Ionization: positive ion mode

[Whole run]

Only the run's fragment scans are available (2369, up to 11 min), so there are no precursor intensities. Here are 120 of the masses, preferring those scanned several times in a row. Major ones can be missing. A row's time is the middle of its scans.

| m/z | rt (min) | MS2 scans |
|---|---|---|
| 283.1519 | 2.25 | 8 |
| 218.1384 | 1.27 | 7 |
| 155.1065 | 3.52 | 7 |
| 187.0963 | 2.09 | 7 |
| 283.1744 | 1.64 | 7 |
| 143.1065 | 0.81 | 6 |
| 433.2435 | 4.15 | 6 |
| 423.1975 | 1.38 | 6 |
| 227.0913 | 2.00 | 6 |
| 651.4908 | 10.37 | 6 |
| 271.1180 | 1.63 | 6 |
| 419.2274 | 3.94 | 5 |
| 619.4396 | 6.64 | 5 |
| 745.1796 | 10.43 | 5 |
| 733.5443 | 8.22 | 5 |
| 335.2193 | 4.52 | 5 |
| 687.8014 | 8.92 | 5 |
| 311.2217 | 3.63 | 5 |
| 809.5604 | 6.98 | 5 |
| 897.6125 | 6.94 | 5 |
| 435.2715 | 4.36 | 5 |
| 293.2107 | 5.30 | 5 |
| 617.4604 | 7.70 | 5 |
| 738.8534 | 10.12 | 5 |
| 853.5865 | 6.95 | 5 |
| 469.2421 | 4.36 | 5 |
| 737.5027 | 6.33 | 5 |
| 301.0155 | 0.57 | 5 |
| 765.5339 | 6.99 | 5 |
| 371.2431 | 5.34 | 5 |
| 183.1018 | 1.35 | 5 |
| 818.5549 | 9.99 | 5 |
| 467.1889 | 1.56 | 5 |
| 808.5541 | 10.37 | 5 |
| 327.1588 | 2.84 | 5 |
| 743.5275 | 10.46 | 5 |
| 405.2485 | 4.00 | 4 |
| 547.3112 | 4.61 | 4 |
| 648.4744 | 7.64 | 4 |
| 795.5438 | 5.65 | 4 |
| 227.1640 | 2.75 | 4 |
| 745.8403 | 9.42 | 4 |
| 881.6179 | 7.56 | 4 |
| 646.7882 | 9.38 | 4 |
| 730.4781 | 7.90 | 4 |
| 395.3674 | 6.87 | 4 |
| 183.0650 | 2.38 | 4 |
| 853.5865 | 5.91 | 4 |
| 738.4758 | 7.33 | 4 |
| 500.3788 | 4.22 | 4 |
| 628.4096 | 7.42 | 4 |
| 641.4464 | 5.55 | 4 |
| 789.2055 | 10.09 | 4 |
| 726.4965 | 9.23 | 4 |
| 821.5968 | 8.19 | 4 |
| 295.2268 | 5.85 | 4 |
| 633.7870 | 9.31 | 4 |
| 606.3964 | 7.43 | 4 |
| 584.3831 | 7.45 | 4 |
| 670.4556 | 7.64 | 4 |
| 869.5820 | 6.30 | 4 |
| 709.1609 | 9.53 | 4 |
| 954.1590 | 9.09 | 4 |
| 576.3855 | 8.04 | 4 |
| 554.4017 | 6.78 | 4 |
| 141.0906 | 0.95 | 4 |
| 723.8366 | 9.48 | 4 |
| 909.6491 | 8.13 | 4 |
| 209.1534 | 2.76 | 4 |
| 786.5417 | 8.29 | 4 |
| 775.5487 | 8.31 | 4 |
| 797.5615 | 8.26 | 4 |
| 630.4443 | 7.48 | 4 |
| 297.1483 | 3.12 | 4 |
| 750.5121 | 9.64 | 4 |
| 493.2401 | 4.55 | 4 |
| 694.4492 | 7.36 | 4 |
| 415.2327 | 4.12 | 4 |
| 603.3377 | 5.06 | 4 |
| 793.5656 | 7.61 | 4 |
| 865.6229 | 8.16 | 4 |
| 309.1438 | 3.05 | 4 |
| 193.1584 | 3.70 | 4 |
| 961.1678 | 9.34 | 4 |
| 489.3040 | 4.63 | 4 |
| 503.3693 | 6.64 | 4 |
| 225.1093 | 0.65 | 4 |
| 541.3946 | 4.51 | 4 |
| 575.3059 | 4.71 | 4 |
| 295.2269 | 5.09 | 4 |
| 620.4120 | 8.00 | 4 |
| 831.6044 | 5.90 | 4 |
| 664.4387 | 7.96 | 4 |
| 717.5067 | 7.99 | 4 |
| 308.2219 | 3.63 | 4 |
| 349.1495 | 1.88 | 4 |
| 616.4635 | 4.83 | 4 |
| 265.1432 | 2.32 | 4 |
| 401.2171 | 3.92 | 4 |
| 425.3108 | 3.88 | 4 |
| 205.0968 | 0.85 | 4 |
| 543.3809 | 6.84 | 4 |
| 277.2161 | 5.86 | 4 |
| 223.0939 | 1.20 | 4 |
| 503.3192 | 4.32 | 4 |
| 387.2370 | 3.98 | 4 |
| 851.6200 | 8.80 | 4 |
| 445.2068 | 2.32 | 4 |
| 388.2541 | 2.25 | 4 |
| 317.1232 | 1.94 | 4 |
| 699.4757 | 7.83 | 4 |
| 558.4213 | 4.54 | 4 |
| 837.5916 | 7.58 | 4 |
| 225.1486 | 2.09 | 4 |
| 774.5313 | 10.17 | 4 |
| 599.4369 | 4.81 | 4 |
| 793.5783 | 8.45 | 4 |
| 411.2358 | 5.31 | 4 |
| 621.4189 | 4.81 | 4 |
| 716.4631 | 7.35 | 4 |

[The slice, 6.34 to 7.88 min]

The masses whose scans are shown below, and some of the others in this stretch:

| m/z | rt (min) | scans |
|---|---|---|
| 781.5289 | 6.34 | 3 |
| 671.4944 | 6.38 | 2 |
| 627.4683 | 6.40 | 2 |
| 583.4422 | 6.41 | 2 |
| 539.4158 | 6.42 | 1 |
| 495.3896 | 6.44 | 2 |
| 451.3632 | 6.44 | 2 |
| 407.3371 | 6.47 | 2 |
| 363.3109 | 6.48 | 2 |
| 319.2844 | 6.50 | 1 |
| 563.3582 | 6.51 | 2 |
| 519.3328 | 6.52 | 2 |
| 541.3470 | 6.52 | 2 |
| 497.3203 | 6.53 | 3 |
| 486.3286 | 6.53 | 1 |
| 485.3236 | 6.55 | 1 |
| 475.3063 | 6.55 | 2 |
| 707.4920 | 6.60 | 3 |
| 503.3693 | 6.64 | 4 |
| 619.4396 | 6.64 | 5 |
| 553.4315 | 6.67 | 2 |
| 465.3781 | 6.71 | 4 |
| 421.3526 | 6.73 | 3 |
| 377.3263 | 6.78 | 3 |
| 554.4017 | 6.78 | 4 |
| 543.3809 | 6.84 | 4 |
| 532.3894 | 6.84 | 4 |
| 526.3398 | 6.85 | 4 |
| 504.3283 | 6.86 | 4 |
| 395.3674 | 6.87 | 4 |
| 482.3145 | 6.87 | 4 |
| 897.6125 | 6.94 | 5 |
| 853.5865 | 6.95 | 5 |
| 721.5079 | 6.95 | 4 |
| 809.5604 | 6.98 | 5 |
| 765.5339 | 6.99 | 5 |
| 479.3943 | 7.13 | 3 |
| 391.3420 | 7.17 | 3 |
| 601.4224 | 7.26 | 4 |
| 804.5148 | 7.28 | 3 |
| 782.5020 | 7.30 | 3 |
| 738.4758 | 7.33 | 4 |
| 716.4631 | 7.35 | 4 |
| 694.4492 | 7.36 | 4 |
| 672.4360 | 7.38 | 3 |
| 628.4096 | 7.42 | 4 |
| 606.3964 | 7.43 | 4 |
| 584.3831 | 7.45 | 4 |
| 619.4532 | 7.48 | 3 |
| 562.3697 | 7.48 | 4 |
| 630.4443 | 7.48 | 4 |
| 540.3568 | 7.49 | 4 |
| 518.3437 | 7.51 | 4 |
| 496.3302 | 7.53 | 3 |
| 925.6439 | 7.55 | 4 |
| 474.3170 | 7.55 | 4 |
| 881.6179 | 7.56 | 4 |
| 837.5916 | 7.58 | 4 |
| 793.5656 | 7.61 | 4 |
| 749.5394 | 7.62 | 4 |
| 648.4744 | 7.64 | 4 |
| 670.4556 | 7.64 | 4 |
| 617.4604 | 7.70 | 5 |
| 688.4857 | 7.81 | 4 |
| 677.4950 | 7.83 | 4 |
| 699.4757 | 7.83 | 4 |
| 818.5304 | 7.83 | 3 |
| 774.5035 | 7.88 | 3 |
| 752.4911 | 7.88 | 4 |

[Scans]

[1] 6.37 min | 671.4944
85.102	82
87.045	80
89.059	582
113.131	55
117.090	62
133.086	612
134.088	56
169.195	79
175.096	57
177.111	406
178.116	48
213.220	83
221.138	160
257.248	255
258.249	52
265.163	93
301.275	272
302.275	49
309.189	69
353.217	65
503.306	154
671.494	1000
Ion C34H71O12+, likely [M+H]+ of C34H70O12; structure open. Estimated probability 0.96.
Ranked candidates for C34H70O12 [M+H]+: 0.45 CCCCCCCCCCCCOCCOCCOCCOCCOCCOCCOCCOCCOCCOCCOCCO; 0.55 none of these
Assigned peaks: 671.494: precursor; 503.306: C22H47O12+; 353.217: C16H33O8+; 309.189: C14H29O7+; 301.275: C18H37O3+; 257.248: C16H33O2+; 221.138: C10H21O5+; 213.220: C14H29O+; 177.111: C8H17O4+; 175.096: C8H15O4+; 169.195: C12H25+; 133.086: C6H13O3+; 117.090: C6H13O2+; 89.059: C4H9O2+; 87.045: C4H7O2+; 85.102: C6H13+

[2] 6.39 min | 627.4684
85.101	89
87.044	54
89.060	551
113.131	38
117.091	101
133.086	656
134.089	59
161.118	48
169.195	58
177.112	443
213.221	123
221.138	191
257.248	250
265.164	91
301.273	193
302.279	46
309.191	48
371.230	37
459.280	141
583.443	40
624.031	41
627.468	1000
Ion C32H67O11+, likely [M+H]+ of C32H66O11; structure open. Estimated probability 0.98.
Ranked candidates for C32H66O11 [M+H]+: 0.46 CCCCCCCCCCCCOCCOCCOCCOCCOCCOCCOCCOCCOCCOCCO; 0.54 none of these
Assigned peaks: 627.468: precursor; 583.443: C30H63O10+ (C2H4O lost); 459.280: C20H43O11+; 309.191: C14H29O7+; 301.273: C18H37O3+; 265.164: C12H25O6+; 257.248: C16H33O2+; 221.138: C10H21O5+; 213.221: C14H29O+; 177.112: C8H17O4+; 169.195: C12H25+; 133.086: C6H13O3+; 117.091: C6H13O2+; 89.060: C4H9O2+; 87.044: C4H7O2+; 85.101: C6H13+

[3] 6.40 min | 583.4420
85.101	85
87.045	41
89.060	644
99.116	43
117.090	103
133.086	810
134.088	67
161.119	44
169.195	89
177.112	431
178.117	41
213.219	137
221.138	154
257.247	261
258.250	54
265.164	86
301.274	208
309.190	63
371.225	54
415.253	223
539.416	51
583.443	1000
Tentatively Polidocanol, CCCCCCCCCCCCOCCOCCOCCOCCOCCOCCOCCOCCOCCO or a related isomer (C30H62O10, [M+H]+). Estimated probability 0.58. Likely class: Organooxygen compounds.
Assigned peaks: 583.443: precursor; 539.416: C28H59O9+ (C2H4O lost); 415.253: C18H39O10+; 309.190: C14H29O7+; 301.274: C18H37O3+; 265.164: C12H25O6+; 257.247: C16H33O2+; 221.138: C10H21O5+; 177.112: C8H17O4+; 169.195: C12H25+; 133.086: C6H13O3+; 117.090: C6H13O2+; 99.116: C7H15+; 89.060: C4H9O2+; 87.045: C4H7O2+; 85.101: C6H13+

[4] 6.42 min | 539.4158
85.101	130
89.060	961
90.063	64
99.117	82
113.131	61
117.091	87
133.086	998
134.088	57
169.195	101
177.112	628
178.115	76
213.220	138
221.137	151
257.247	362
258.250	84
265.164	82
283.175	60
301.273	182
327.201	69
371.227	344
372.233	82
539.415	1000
Tentatively Octaethylene glycol monododecyl ether, CCCCCCCCCCCCOCCOCCOCCOCCOCCOCCOCCOCCO or a related isomer (C28H58O9, [M+H]+). Estimated probability 0.51.
Assigned peaks: 539.415: precursor; 371.227: C16H35O9+; 327.201: C14H31O8+; 301.273: C18H37O3+; 283.175: C12H27O7+; 265.164: C12H25O6+; 257.247: C16H33O2+; 221.137: C10H21O5+; 213.220: C14H29O+; 177.112: C8H17O4+; 169.195: C12H25+; 133.086: C6H13O3+; 117.091: C6H13O2+; 99.117: C7H15+; 89.060: C4H9O2+; 85.101: C6H13+

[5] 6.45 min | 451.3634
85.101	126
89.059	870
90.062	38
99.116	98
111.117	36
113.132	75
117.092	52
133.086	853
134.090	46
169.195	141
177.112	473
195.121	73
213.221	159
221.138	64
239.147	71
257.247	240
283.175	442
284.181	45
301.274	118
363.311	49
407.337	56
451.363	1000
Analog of Laureth-5 (CCCCCCCCCCCCOCCOCCOCCOCCOCCO); mass difference +44.0262, +C2H4O. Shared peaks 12, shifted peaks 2. Likely C24H50O7, observed as [M+H]+. The formula is firmer than the structure.
Assigned peaks: 451.363: precursor; 407.337: C22H47O6+ (C2H4O lost); 283.175: C12H27O7+; 213.221: C14H29O+; 169.195: C12H25+; 117.092: C6H13O2+; 113.132: C8H17+; 111.117: C8H15+; 99.116: C7H15+; 85.101: C6H13+

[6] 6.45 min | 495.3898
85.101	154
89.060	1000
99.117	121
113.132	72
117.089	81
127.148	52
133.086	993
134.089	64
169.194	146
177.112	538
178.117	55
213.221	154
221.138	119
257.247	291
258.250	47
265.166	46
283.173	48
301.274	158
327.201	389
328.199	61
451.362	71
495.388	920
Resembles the [M+H]+ spectrum of Laureth-5 (CCCCCCCCCCCCOCCOCCOCCOCCOCCO, m/z 407.3367); the precursor differs by +C4H8O2. 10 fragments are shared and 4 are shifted. Likely C26H54O8, observed as [M+H]+. The scaffold is a hypothesis.
Assigned peaks: 495.388: precursor; 327.201: C14H31O8+; 283.173: C12H27O7+; 257.247: C16H33O2+; 221.138: C10H21O5+; 177.112: C8H17O4+; 133.086: C6H13O3+; 127.148: C9H19+; 113.132: C8H17+; 99.117: C7H15+; 89.060: C4H9O2+; 85.101: C6H13+

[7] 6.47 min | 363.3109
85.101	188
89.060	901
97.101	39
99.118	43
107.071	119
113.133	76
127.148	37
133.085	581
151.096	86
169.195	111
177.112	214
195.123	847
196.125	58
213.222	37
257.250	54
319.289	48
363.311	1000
Tentatively 3,6,9,12-Tetraoxatetracosan-1-ol, CCCCCCCCCCCCOCCOCCOCCOCCO or a related isomer (C20H42O5, [M+H]+). Estimated probability 0.58.
Ranked candidates for C20H42O5 [M+H]+: 0.41 3,6,9,12-Tetraoxatetracosan-1-ol, CCCCCCCCCCCCOCCOCCOCCOCCO; 0.59 none of these
Assigned peaks: 363.311: precursor; 213.222: C14H29O+; 195.123: C8H19O5+; 169.195: C12H25+; 151.096: C6H15O4+; 127.148: C9H19+; 113.133: C8H17+; 107.071: C4H11O3+; 97.101: C7H13+; 85.101: C6H13+

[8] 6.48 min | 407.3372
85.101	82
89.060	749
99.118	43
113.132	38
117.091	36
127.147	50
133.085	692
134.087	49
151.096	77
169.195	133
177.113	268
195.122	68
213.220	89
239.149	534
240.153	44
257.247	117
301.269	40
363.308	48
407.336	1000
Level 2: Laureth-5 | C22H46O6 | [M+H]+ | C(CCCCCCCCC)CCOCCOCCOCCOCCOCCO Chain, branch and double-bond positions are not determined.
Assigned peaks: 407.336: precursor; 239.149: C10H23O6+; 195.122: C8H19O5+; 169.195: C12H25+; 151.096: C6H15O4+; 117.091: C6H13O2+; 113.132: C8H17+; 99.118: C7H15+; 85.101: C6H13+

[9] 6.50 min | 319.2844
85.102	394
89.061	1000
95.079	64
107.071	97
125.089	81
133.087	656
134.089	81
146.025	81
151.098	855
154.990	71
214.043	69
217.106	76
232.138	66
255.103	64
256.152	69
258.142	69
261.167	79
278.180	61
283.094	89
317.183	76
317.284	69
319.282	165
Ion formula C18H39O4+; adduct and structure open. This scan alone may not settle the call.

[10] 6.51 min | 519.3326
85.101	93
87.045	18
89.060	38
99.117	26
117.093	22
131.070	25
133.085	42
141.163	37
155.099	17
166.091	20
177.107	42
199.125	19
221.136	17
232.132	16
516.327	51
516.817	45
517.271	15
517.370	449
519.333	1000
Fragments with one fitting formula: 99.117 C7H15+, 89.060 C4H9O2+, 85.101 C6H13+.

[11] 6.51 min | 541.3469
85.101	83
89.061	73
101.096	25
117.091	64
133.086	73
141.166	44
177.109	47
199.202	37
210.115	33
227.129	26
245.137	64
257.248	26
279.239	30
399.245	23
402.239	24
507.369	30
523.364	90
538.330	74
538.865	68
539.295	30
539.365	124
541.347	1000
Fragments with one fitting formula: 133.086 C6H13O3+, 101.096 C6H13O+, 85.101 C6H13+. Possible markers: 133.086 (polyethylene glycol unit).

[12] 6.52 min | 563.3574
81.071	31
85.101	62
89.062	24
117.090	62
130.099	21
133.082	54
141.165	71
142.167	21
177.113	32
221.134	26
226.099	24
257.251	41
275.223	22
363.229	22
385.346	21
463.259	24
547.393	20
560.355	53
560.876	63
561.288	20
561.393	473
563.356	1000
Best ion formula, uncertain: C30H52NaO8+. This ion alone may not settle the call.

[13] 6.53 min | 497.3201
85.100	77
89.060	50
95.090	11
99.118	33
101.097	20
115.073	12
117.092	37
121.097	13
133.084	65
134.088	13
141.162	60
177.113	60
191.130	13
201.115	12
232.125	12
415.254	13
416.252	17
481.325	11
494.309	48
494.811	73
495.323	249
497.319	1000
Fragments with one fitting formula: 121.097 C4H13N2O2+, 117.092 C6H13O2+, 101.097 C6H13O+, 89.060 C4H9O2+, 85.100 C6H13+. Possible markers: 89.060 (polyethylene glycol unit).

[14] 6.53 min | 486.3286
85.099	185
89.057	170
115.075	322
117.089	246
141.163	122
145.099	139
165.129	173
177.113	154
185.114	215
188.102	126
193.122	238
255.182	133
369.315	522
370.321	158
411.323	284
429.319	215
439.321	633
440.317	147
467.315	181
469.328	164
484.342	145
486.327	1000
Best ion formula, uncertain: C30H45O5+. What was isolated is the M+1 isotope of that ion.

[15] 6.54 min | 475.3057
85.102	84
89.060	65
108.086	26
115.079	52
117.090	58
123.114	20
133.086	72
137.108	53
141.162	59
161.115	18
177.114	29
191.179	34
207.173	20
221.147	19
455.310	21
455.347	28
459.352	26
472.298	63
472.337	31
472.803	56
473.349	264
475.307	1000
Fragments with one fitting formula: 133.086 C6H13O3+, 89.060 C4H9O2+. Possible markers: 133.086 (polyethylene glycol unit), 89.060 (polyethylene glycol unit).

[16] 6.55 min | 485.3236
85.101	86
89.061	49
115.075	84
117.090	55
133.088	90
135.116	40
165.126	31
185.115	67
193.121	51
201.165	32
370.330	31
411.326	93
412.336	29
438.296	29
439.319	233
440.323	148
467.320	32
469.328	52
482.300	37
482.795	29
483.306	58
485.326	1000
Ion formula C30H45O5+; adduct and structure open. This scan alone may not settle the call.

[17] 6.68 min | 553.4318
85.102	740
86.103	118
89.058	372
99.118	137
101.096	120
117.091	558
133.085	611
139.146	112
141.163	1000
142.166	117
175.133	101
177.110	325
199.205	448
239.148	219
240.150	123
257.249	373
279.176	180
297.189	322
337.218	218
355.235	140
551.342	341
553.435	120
Ion C29H61O9+, likely [M+H]+ of C29H60O9; structure open. Estimated probability 0.96.
Ranked candidates for C29H60O9 [M+H]+: 0.17 CCCCCCCCCCOCC(C)OCC(C)OCC(C)OCCOCCOCCOCCOCCO (in silico); 0.83 none of these
Assigned peaks: 553.435: precursor; 297.189: C13H29O7+; 240.150: C17H20O+•; 239.148: C10H23O6+; 199.205: C13H27O+; 175.133: C9H19O3+; 141.163: C10H21+; 133.085: C6H13O3+; 117.091: C6H13O2+; 101.096: C6H13O+; 85.102: C6H13+

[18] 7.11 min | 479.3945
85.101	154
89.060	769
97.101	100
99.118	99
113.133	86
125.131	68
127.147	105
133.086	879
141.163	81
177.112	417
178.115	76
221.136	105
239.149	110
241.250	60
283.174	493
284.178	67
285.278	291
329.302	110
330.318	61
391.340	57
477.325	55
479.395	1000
Ion C26H55O7+, likely [M+H]+ of C26H54O7; structure open. Estimated probability 0.98.
Ranked candidates for C26H54O7 [M+H]+: 0.47 3,6,9,12,15,18-Hexaoxadotriacontan-1-ol, CCCCCCCCCCCCCCOCCOCCOCCOCCOCCOCCO; 0.53 none of these
Assigned peaks: 479.395: precursor; 391.340: C22H47O5+ (C4H8O2 lost); 285.278: C18H37O2+; 283.174: C12H27O7+; 239.149: C10H23O6+; 141.163: C10H21+; 127.147: C9H19+; 125.131: C9H17+; 113.133: C8H17+; 97.101: C7H13+; 85.101: C6H13+

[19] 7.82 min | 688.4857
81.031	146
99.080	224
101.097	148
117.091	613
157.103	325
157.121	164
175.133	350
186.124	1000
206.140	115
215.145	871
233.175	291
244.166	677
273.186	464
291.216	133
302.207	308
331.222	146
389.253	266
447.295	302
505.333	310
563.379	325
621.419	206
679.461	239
Fragments with one fitting formula: 101.097 C6H13O+.

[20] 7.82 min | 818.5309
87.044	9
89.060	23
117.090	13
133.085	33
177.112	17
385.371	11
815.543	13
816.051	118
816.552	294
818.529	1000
Best ion formula, uncertain: C46H77NO9P+. This scan alone may not settle the call.

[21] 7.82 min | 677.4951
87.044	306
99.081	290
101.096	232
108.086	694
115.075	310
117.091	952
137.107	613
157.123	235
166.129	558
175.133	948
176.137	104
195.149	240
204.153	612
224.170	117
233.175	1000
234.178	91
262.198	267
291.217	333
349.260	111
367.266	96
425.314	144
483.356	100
Fragments with one fitting formula: 157.123 C9H17O2+, 137.107 C8H13N2+, 117.091 C6H13O2+, 101.096 C6H13O+, 99.081 C6H11O+, 87.044 C4H7O2+.

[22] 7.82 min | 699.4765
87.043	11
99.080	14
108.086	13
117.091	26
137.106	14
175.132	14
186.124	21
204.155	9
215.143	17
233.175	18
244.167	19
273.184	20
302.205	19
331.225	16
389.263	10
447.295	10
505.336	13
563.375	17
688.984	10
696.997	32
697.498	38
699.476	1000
Fragments with one fitting formula: 117.091 C6H13O2+, 99.080 C6H11O+, 87.043 C4H7O2+.

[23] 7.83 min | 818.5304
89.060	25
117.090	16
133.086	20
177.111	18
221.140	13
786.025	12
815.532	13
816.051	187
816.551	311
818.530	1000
Best ion formula, uncertain: C46H77NO9P+. This scan alone may not settle the call.

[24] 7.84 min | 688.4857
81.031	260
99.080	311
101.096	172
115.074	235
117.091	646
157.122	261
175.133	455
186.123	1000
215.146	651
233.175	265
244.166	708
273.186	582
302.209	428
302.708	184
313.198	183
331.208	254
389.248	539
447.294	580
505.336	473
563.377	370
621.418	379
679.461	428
Fragments with one fitting formula: 117.091 C6H13O2+, 101.096 C6H13O+, 99.080 C6H11O+.

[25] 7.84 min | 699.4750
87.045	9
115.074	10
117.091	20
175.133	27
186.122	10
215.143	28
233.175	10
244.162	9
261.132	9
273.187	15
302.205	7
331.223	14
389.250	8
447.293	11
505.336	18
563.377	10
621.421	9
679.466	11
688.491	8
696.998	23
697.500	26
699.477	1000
Fragments with one fitting formula: 87.045 C4H7O2+.

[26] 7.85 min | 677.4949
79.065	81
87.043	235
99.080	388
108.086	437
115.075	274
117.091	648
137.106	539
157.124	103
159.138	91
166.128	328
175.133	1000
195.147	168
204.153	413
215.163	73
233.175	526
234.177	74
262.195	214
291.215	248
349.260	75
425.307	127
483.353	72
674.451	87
Fragments with one fitting formula: 159.138 C9H19O2+, 117.091 C6H13O2+, 115.075 C6H11O2+, 99.080 C6H11O+, 87.043 C4H7O2+.

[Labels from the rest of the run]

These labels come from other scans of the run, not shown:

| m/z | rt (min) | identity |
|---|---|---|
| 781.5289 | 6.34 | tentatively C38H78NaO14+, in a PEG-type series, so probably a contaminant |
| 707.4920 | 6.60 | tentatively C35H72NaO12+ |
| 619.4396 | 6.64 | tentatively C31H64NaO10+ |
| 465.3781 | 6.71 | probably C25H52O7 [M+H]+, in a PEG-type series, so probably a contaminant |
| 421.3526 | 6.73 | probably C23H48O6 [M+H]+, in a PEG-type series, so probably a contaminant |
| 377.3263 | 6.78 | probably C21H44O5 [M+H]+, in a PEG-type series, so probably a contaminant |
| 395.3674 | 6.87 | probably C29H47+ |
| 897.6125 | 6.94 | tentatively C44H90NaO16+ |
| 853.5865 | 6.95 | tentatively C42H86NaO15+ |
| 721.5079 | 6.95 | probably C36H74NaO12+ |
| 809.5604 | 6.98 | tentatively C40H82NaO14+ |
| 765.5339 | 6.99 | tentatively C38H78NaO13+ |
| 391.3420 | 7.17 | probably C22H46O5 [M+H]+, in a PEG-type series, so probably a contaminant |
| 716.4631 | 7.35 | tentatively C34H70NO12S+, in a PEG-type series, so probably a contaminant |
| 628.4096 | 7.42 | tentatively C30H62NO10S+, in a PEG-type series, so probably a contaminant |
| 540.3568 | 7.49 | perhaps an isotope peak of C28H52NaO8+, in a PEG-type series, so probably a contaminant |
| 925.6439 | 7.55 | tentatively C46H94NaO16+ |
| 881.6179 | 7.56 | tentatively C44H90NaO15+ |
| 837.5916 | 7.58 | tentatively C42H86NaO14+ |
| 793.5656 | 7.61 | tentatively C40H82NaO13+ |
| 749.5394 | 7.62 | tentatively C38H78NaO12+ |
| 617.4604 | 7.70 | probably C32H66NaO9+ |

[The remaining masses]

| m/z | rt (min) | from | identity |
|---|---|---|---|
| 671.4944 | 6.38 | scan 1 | probably C34H70O12 [M+H]+, in a PEG-type series, so probably a contaminant |
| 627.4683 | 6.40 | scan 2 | probably C32H66O11 [M+H]+, in a PEG-type series, so probably a contaminant |
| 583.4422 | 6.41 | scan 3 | tentatively Polidocanol or an isomer, C30H62O10 [M+H]+, usually a lab contaminant |
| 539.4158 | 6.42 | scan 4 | tentatively Octaethylene glycol monododecyl ether or an isomer, C28H58O9 [M+H]+, usually a lab contaminant |
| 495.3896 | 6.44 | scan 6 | probably C26H54O8 [M+H]+, in a PEG-type series, so probably a contaminant |
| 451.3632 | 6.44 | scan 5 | probably C24H50O7 [M+H]+, in a PEG-type series, so probably a contaminant |
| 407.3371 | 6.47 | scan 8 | putatively Laureth-5 or an isomer, C22H46O6 [M+H]+, usually a lab contaminant |
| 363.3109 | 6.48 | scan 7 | tentatively 3,6,9,12-Tetraoxatetracosan-1-ol or an isomer, C20H42O5 [M+H]+, usually a lab contaminant |
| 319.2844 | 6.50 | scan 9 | probably C18H39O4+, in a PEG-type series, so probably a contaminant |
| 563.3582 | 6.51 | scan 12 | tentatively C30H52NaO8+, in a PEG-type series, so probably a contaminant |
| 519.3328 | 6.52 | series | probably an ethoxylated polymer, in a series with steps of C2H4O |
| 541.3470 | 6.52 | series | probably an ethoxylated polymer, in a series with steps of C2H4O |
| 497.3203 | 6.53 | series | probably an ethoxylated polymer, in a series with steps of C2H4O |
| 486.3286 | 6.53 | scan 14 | perhaps an isotope peak of C30H45O5+ |
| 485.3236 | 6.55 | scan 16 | probably C30H45O5+ |
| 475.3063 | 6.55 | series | probably an ethoxylated polymer, in a series with steps of C2H4O |
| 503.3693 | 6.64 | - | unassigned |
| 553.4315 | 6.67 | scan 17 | probably C29H60O9 [M+H]+, in a PEG-type series, so probably a contaminant |
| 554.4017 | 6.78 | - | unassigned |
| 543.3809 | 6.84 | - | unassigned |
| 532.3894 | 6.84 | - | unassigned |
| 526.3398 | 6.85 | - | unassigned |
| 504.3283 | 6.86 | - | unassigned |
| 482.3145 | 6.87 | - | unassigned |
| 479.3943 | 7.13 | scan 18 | probably C26H54O7 [M+H]+, in a PEG-type series, so probably a contaminant |
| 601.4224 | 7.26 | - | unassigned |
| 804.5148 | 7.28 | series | probably an ethoxylated polymer, in a series with steps of C2H4O |
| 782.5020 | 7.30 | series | probably an ethoxylated polymer, in a series with steps of C2H4O |
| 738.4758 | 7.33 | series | probably an ethoxylated polymer, in a series with steps of C2H4O |
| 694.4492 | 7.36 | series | probably an ethoxylated polymer, in a series with steps of C2H4O |
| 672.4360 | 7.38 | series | probably an ethoxylated polymer, in a series with steps of C2H4O |
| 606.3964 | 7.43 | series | probably an ethoxylated polymer, in a series with steps of C2H4O |
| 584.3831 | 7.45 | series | probably an ethoxylated polymer, in a series with steps of C2H4O |
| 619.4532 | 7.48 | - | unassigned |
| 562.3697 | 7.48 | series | probably an ethoxylated polymer, in a series with steps of C2H4O |
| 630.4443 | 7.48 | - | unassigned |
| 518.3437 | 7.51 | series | probably an ethoxylated polymer, in a series with steps of C2H4O |
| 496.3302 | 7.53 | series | probably an ethoxylated polymer, in a series with steps of C2H4O |
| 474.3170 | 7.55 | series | probably an ethoxylated polymer, in a series with steps of C2H4O |
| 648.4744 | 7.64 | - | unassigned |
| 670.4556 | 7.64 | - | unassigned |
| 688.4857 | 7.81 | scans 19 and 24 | unassigned |
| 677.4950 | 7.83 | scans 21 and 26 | unassigned |
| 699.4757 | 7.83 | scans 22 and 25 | unassigned |
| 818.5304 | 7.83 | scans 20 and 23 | tentatively C46H77NO9P+, in a PEG-type series, so probably a contaminant |
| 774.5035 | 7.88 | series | probably an ethoxylated polymer, in a series with steps of C2H4O |
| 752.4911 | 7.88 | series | probably an ethoxylated polymer, in a series with steps of C2H4O |